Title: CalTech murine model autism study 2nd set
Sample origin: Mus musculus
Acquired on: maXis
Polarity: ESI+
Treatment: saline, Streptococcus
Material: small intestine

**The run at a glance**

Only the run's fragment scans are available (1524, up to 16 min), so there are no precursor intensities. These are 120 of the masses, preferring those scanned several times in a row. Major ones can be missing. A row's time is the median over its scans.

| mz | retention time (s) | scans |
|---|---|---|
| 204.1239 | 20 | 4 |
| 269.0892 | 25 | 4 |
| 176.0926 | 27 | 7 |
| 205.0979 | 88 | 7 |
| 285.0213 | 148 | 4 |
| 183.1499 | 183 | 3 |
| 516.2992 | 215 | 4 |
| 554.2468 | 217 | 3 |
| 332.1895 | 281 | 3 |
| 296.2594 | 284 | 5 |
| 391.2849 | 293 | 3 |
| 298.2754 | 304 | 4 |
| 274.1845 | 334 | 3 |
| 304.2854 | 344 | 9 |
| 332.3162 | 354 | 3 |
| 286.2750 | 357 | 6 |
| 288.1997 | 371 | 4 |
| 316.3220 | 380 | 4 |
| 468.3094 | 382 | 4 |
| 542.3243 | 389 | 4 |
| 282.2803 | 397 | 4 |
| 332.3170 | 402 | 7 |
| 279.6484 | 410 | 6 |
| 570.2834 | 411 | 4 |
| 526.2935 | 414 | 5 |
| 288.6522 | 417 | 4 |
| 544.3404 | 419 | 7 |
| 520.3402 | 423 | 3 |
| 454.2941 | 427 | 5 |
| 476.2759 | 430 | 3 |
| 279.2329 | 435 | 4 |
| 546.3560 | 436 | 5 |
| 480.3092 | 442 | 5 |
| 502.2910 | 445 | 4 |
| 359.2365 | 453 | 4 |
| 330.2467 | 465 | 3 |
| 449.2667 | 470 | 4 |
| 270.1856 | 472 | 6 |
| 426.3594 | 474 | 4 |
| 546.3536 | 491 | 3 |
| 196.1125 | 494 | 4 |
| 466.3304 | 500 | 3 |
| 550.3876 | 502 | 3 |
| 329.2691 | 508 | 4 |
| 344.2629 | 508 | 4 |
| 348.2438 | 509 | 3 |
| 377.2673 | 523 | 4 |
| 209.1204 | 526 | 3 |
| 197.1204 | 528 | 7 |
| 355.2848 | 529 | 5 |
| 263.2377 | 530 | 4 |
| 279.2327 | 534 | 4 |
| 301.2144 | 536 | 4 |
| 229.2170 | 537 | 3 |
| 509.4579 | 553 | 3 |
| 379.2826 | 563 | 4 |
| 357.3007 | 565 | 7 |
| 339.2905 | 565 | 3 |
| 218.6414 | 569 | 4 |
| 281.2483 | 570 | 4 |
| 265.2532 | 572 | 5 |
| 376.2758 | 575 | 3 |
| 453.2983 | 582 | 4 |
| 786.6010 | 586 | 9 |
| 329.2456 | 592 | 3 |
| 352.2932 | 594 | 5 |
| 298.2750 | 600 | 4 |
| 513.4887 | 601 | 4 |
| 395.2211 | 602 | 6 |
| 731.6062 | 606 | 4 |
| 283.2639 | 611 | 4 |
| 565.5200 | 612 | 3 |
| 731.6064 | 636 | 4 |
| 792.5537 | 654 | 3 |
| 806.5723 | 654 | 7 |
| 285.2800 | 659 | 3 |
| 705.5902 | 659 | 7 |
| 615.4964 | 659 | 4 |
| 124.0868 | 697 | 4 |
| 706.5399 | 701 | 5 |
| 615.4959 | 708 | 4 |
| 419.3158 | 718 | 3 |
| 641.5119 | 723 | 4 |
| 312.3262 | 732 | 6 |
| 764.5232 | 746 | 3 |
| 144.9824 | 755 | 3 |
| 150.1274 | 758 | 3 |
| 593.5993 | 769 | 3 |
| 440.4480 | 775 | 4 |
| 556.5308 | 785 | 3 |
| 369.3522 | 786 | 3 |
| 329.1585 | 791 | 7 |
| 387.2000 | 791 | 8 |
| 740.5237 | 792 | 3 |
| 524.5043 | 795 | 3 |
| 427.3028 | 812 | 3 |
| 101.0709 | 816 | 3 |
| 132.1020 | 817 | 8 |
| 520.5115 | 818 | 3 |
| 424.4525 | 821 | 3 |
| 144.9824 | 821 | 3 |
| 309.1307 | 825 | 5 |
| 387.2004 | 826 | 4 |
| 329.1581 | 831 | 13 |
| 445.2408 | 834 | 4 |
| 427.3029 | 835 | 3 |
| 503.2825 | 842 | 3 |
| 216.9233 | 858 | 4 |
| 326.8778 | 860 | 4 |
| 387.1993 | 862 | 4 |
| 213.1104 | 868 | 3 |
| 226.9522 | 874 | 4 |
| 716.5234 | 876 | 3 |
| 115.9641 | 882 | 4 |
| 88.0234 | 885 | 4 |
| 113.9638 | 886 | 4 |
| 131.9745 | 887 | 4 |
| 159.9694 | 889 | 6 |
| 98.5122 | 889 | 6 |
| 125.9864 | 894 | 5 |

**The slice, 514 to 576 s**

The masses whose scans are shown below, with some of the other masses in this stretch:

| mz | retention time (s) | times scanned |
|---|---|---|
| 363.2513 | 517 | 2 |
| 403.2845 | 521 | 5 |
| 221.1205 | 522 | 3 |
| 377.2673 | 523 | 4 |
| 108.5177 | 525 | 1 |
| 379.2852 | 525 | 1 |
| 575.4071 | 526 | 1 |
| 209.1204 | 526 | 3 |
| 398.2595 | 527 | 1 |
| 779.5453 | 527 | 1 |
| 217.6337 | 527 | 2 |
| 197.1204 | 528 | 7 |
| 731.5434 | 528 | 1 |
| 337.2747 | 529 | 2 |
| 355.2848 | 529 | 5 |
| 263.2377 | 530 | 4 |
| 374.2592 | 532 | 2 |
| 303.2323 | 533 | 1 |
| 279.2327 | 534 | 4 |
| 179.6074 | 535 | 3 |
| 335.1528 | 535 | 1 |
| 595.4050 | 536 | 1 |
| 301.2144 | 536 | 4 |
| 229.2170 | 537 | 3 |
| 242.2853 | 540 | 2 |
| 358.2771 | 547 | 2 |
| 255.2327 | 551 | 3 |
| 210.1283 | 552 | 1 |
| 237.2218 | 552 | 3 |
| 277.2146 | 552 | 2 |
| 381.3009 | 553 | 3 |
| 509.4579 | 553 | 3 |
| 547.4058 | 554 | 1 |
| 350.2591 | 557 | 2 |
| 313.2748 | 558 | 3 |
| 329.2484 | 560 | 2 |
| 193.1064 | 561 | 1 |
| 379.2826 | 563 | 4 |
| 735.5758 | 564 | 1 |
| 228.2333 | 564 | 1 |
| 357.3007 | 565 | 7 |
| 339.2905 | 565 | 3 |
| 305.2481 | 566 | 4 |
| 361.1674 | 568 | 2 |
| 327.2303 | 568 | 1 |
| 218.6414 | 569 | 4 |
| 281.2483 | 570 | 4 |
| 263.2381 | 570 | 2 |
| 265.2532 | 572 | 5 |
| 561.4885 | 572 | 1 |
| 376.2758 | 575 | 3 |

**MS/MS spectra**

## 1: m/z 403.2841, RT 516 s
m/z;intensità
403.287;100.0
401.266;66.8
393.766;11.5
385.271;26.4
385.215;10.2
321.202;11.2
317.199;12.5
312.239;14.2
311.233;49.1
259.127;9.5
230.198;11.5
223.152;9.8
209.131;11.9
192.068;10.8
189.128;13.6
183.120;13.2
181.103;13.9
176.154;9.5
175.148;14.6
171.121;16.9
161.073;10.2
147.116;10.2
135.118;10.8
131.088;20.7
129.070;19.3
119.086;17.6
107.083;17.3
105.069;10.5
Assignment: Best ion formula, uncertain: C25H39O4+.

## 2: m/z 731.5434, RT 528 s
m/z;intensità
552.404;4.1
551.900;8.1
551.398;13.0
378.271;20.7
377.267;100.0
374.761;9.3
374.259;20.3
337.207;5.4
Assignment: Composition C42H76NaO8+; not identified further. Confidence 0.99.
Fragment ions:
- 377.267 C21H38NaO4+
- 551.398 C32H55O7+ (loss of C10H21NaO)

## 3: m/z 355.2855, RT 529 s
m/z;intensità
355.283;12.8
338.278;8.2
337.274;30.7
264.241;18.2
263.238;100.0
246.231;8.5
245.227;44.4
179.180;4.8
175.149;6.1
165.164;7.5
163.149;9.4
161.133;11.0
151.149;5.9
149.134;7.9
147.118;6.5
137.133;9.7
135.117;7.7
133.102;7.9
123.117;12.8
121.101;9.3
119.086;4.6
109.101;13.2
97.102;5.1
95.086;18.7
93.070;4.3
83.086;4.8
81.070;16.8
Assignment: C21H38O4, seen as [M+H]+: MG 18:2. Double-bond position and branching are not determined.
Fragment ions:
- 81.070 C6H9+
- 83.086 C6H11+
- 93.070 C7H9+
- 95.086 C7H11+
- 97.102 C7H13+
- 109.101 C8H13+
- 119.086 C9H11+
- 121.101 C9H13+
- 123.117 C9H15+
- 133.102 C10H13+
- 135.117 C10H15+
- 137.133 C10H17+
- 151.149 C11H19+
- 161.133 C12H17+
- 163.149 C12H19+ (loss of C9H20O4)
- 165.164 C12H21+ (loss of C9H18O4)
- 175.149 C13H19+
- 179.180 C13H23+ (loss of C8H16O4)
- 245.227 C18H29+
- 263.238 C18H31O+ (loss of C3H8O3)
- 337.274 C21H37O3+ (loss of H2O)
- 355.283 C21H39O4+ (precursor)

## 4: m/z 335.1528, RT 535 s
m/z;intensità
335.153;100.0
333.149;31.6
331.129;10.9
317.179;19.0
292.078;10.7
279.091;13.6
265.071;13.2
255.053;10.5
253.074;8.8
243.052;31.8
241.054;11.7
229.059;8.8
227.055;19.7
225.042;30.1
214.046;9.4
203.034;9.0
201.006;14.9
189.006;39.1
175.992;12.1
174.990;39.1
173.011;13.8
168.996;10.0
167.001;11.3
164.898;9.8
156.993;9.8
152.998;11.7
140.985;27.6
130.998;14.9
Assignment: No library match. Formula: undetermined. Losses from the precursor: C4H8 to 279.091.

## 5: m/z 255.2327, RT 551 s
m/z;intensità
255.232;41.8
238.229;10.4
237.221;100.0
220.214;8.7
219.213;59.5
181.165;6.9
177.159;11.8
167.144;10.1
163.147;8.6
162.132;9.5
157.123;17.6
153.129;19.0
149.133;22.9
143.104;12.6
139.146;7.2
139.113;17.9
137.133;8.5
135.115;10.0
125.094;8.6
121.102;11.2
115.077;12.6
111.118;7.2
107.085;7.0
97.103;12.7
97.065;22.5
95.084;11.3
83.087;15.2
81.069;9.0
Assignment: Composition C16H31O2+; not identified further. Confidence 1.00.
Fragment ions:
- 83.087 C6H11+ (loss of C10H20O2)
- 97.065 C6H9O+ (loss of C10H22O)
- 107.085 C8H11+
- 111.118 C8H15+ (loss of C8H16O2)
- 121.102 C9H13+
- 137.133 C10H17+ (loss of C6H14O2)
- 139.113 C9H15O+ (loss of C7H16O)
- 157.123 C9H17O2+ (loss of C7H14)
- 167.144 C11H19O+ (loss of C5H12O)
- 237.221 C16H29O+ (loss of H2O)
- 255.232 C16H31O2+ (precursor)

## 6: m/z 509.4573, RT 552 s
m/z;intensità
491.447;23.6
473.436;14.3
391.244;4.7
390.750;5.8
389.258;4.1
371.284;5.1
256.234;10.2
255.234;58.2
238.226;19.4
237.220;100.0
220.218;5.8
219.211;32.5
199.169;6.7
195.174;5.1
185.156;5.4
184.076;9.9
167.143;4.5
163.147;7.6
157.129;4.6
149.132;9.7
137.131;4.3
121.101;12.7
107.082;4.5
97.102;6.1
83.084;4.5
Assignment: Best ion formula, uncertain: C32H61O4+. This ion alone may not settle the call. Confidence 0.75.
Fragment ions:
- 121.101 C9H13+
- 149.132 C11H17+
- 167.143 C11H19O+
- 195.174 C13H23O+
- 199.169 C12H23O2+
- 219.211 C16H27+
- 255.234 C16H31O2+
- 473.436 C32H57O2+ (loss of 2 H2O)
- 491.447 C32H59O3+ (loss of H2O)

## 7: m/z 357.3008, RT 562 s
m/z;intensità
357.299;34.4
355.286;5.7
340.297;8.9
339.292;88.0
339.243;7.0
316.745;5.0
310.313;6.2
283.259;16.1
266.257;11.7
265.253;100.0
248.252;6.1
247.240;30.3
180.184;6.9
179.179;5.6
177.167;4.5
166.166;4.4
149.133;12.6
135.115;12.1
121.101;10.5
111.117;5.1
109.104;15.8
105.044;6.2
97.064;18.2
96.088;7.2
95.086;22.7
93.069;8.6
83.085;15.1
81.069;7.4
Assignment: Composition C21H41O4+; not identified further. This scan alone may not settle the call. Confidence 0.98.
Fragment ions:
- 81.069 C6H9+
- 83.085 C6H11+
- 95.086 C7H11+
- 111.117 C8H15+
- 121.101 C9H13+
- 149.133 C11H17+
- 265.253 C18H33O+ (loss of C3H8O3)
- 339.292 C21H39O3+ (loss of H2O)
- 357.299 C21H41O4+ (precursor)

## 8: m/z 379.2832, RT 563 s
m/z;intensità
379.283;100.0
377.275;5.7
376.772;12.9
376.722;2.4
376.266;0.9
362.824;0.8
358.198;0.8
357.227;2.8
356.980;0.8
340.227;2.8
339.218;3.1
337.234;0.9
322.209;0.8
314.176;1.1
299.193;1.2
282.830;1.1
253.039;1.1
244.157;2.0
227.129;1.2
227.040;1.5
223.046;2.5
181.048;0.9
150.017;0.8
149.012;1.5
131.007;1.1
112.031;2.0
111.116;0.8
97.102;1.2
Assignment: Best ion formula, uncertain: C21H40NaO4+. This scan alone may not settle the call.

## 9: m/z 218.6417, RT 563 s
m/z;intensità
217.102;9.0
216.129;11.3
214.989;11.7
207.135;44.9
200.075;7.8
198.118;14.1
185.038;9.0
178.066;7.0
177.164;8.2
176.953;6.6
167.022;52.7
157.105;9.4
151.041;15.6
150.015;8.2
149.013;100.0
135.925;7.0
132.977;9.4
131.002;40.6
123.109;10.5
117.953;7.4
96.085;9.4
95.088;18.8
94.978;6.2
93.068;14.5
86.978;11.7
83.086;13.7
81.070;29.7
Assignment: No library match. Formula: undetermined.

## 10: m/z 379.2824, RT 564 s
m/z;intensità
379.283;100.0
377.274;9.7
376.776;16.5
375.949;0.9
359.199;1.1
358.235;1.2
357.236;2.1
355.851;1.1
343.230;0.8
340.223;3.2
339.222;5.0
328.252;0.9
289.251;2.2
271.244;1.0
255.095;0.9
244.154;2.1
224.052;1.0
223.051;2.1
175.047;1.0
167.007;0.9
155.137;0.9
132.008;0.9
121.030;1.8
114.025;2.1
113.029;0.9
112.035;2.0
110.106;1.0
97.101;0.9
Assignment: Best ion formula, uncertain: C21H40NaO4+. This scan alone may not settle the call.

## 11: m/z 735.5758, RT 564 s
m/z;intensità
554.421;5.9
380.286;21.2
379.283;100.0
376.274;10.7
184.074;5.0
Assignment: Composition C42H80NaO8+; not identified further. Confidence 0.95.
Fragment ions:
- 379.283 C21H40NaO4+

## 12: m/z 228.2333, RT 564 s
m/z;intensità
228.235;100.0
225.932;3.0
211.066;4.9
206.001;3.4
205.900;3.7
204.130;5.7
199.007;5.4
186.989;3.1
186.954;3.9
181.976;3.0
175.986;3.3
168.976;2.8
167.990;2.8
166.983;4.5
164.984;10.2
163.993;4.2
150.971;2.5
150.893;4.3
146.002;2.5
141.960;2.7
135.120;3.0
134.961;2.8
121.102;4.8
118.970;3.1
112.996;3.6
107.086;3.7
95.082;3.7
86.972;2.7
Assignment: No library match. Formula: undetermined.

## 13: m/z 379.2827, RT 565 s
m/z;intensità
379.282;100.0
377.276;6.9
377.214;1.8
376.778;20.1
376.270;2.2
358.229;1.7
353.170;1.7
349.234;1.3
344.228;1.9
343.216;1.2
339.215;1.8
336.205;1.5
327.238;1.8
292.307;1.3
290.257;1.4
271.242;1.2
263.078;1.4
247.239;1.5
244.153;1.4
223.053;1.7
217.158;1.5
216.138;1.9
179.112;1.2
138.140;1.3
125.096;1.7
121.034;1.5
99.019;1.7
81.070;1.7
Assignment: Best ion formula, uncertain: C21H40NaO4+. This scan alone may not settle the call.

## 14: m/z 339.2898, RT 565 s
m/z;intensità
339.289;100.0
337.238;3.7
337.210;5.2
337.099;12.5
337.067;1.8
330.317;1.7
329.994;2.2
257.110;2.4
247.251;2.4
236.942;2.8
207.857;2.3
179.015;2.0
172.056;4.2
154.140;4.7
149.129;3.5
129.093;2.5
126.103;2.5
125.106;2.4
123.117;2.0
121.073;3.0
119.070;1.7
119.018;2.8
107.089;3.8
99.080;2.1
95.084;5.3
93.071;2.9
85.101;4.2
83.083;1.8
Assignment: Composition C21H39O3+; not identified further. This scan alone may not settle the call.

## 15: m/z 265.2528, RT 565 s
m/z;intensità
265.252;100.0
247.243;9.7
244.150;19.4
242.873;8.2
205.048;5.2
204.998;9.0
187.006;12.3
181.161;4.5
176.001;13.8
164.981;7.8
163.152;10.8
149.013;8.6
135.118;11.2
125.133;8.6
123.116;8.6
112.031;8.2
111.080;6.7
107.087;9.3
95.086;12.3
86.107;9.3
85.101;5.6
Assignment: Likely formula C18H32O ([M+H]+, ion C18H33O+).

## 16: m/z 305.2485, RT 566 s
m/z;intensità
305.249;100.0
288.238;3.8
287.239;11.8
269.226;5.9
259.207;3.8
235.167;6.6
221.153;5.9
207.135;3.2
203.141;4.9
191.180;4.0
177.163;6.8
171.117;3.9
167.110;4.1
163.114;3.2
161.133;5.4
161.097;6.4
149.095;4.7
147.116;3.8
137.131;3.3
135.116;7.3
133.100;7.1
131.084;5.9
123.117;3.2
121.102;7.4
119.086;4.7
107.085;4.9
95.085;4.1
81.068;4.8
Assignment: Composition C20H33O2+; not identified further.

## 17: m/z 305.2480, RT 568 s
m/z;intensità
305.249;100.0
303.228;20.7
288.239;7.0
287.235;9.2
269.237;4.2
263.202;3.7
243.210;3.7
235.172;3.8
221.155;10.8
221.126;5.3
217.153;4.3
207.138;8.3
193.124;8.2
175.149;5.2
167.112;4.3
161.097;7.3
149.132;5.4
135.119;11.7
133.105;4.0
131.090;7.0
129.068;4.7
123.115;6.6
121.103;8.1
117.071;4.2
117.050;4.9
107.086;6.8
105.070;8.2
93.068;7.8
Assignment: Composition C20H33O2+; not identified further.

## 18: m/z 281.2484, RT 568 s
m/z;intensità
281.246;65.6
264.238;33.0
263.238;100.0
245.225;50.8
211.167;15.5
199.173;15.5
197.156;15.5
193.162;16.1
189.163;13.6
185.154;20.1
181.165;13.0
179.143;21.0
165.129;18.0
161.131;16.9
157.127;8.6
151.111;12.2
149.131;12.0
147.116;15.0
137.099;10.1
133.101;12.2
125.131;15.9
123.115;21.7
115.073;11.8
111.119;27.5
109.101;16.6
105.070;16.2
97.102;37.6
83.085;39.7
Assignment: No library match. Formula: undetermined. Losses from the precursor: H2O to 263.238. Small ions: 109.101 C8H13+, 97.102 C7H13+, 83.085 C6H11+.

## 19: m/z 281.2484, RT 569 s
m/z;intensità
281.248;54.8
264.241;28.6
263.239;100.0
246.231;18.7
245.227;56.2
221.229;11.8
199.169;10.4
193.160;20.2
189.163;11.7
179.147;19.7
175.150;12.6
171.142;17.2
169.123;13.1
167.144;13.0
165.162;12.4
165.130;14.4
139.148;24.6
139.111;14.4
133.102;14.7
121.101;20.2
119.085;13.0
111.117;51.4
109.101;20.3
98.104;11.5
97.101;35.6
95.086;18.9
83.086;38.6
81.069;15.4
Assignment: Likely formula C18H32O2 ([M+H]+, ion C18H33O2+). Confidence 0.82.
Fragment ions:
- 83.086 C6H11+ (loss of C12H22O2)
- 95.086 C7H11+ (loss of C11H22O2)
- 97.101 C7H13+ (loss of C11H20O2)
- 109.101 C8H13+ (loss of C10H20O2)
- 111.117 C8H15+ (loss of C10H18O2)
- 121.101 C9H13+ (loss of C9H20O2)
- 133.102 C10H13+
- 139.148 C10H19+ (loss of C8H14O2)
- 167.144 C11H19O+ (loss of C7H14O)
- 169.123 C10H17O2+ (loss of C8H16)
- 199.169 C12H23O2+ (loss of C6H10)
- 245.227 C18H29+ (loss of 2 H2O)
- 263.239 C18H31O+ (loss of H2O)
- 281.248 C18H33O2+ (precursor)

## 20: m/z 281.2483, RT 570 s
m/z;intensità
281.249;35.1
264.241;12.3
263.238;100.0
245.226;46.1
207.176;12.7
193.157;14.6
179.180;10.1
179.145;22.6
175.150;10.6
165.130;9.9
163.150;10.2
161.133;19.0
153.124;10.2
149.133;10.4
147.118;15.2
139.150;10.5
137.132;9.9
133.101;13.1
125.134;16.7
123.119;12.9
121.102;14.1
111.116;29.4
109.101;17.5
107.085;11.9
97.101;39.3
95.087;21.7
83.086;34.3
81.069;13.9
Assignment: A weak lead: FA 18:2, C18H32O2, [M+H]+. This scan alone may not settle the call. Confidence 0.52.
Fragment ions:
- 81.069 C6H9+
- 83.086 C6H11+ (loss of C12H22O2)
- 97.101 C7H13+ (loss of C11H20O2)
- 109.101 C8H13+ (loss of C10H20O2)
- 111.116 C8H15+ (loss of C10H18O2)
- 121.102 C9H13+ (loss of C9H20O2)
- 133.101 C10H13+
- 147.118 C11H15+
- 149.133 C11H17+ (loss of C7H16O2)
- 179.180 C13H23+ (loss of C5H10O2)
- 245.226 C18H29+ (loss of 2 H2O)
- 263.238 C18H31O+ (loss of H2O)
- 281.249 C18H33O2+ (precursor)

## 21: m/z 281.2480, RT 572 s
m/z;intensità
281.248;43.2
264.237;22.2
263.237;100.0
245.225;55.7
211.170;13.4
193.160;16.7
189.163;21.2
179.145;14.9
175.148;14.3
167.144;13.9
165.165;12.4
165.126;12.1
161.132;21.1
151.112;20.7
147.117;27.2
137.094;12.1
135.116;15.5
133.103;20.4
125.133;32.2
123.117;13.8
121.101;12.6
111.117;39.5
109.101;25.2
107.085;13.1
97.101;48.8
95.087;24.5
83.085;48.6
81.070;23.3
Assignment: Composition C18H33O2+; not identified further. Confidence 1.00.
Fragment ions:
- 81.070 C6H9+
- 83.085 C6H11+ (loss of C12H22O2)
- 97.101 C7H13+ (loss of C11H20O2)
- 107.085 C8H11+ (loss of C10H22O2)
- 109.101 C8H13+ (loss of C10H20O2)
- 111.117 C8H15+ (loss of C10H18O2)
- 121.101 C9H13+ (loss of C9H20O2)
- 123.117 C9H15+ (loss of C9H18O2)
- 125.133 C9H17+ (loss of C9H16O2)
- 135.116 C10H15+ (loss of C8H18O2)
- 147.117 C11H15+
- 151.112 C10H15O+ (loss of C8H18O)
- 165.165 C12H21+ (loss of C6H12O2)
- 167.144 C11H19O+ (loss of C7H14O)
- 193.160 C13H21O+ (loss of C5H12O)
- 211.170 C13H23O2+ (loss of C5H10)
- 263.237 C18H31O+ (loss of H2O)
- 281.248 C18H33O2+ (precursor)

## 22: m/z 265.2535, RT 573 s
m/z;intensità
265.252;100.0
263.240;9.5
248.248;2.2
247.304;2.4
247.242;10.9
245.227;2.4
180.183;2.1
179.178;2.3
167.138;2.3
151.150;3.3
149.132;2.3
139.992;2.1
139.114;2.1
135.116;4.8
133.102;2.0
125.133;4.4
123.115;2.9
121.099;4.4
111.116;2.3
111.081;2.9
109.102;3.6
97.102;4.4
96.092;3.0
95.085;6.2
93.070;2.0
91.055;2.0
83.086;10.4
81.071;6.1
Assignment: Composition C18H33O+; not identified further.

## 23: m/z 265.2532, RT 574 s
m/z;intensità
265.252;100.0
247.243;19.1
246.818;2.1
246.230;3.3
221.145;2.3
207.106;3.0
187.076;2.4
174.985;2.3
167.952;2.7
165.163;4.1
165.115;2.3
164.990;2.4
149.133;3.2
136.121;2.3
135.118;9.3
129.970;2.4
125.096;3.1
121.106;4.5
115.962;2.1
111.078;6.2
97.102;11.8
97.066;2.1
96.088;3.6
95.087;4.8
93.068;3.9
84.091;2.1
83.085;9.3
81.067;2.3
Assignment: Probably FA 18:1, C18H34O2, as [M+H-H2O]+.

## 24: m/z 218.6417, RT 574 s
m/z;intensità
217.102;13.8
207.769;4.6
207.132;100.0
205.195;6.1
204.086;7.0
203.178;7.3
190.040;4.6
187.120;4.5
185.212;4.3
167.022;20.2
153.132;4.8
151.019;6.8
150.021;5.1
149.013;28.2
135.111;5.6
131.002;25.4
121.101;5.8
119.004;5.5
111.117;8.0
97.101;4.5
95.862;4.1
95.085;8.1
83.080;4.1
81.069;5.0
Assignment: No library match. Formula: undetermined.

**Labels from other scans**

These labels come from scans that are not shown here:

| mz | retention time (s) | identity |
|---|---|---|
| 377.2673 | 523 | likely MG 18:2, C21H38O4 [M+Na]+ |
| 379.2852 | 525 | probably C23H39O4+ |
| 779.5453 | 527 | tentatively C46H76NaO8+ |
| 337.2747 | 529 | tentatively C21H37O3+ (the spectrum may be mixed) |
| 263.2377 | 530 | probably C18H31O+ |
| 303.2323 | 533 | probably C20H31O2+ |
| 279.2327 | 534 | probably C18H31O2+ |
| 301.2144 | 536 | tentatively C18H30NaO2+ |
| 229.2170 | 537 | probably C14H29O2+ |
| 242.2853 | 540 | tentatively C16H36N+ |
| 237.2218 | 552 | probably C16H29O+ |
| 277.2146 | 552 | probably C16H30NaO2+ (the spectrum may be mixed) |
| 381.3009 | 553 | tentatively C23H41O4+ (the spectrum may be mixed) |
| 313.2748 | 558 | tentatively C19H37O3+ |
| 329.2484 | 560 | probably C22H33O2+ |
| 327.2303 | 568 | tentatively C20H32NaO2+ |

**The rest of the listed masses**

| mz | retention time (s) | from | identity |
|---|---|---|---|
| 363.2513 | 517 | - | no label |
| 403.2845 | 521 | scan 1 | tentatively C25H39O4+ |
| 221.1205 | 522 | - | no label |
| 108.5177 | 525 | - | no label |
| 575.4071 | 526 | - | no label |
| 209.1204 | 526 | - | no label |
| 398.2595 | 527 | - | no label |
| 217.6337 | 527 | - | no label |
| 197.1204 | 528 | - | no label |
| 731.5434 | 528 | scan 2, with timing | probably [2M+Na]+ of the molecule that gives 355.2848 (putatively MG 18:2) |
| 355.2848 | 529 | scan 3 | putatively MG 18:2, C21H38O4 [M+H]+ |
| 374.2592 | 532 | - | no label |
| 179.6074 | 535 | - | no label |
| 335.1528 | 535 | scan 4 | no label |
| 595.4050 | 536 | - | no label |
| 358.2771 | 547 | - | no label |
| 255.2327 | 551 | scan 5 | C16H31O2+ |
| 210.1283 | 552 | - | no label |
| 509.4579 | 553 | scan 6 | tentatively C32H61O4+ |
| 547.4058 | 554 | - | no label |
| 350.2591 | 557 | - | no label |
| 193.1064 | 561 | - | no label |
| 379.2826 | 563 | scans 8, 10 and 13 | tentatively C21H40NaO4+ |
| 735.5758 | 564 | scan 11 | C42H80NaO8+ |
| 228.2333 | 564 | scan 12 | no label |
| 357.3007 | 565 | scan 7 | probably C21H41O4+ |
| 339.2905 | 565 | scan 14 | probably C21H39O3+ |
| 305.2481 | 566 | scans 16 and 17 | probably C20H33O2+ |
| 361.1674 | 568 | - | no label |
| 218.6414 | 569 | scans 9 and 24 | no label |
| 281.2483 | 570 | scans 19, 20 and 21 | tentatively FA 18:2, C18H32O2 [M+H]+ |
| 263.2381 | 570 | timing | probably [M+H-H2O]+ of the molecule that gives 281.2483 (tentatively FA 18:2) |
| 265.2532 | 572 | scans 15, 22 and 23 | likely FA 18:1, C18H34O2 [M+H-H2O]+ |
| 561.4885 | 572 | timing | probably [2M+H]+ of the molecule that gives 281.2483 (tentatively FA 18:2) |
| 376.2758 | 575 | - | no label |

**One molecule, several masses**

- At 529 s, 2 masses probably come from one molecule, putatively MG 18:2 (C21H38O4): 355.2848 [M+H]+ and 731.5434 [2M+Na]+.
- At 570 s, 3 masses probably come from one molecule, tentatively FA 18:2 (C18H32O2): 281.2483 [M+H]+, 263.2381 [M+H-H2O]+ and 561.4885 [2M+H]+.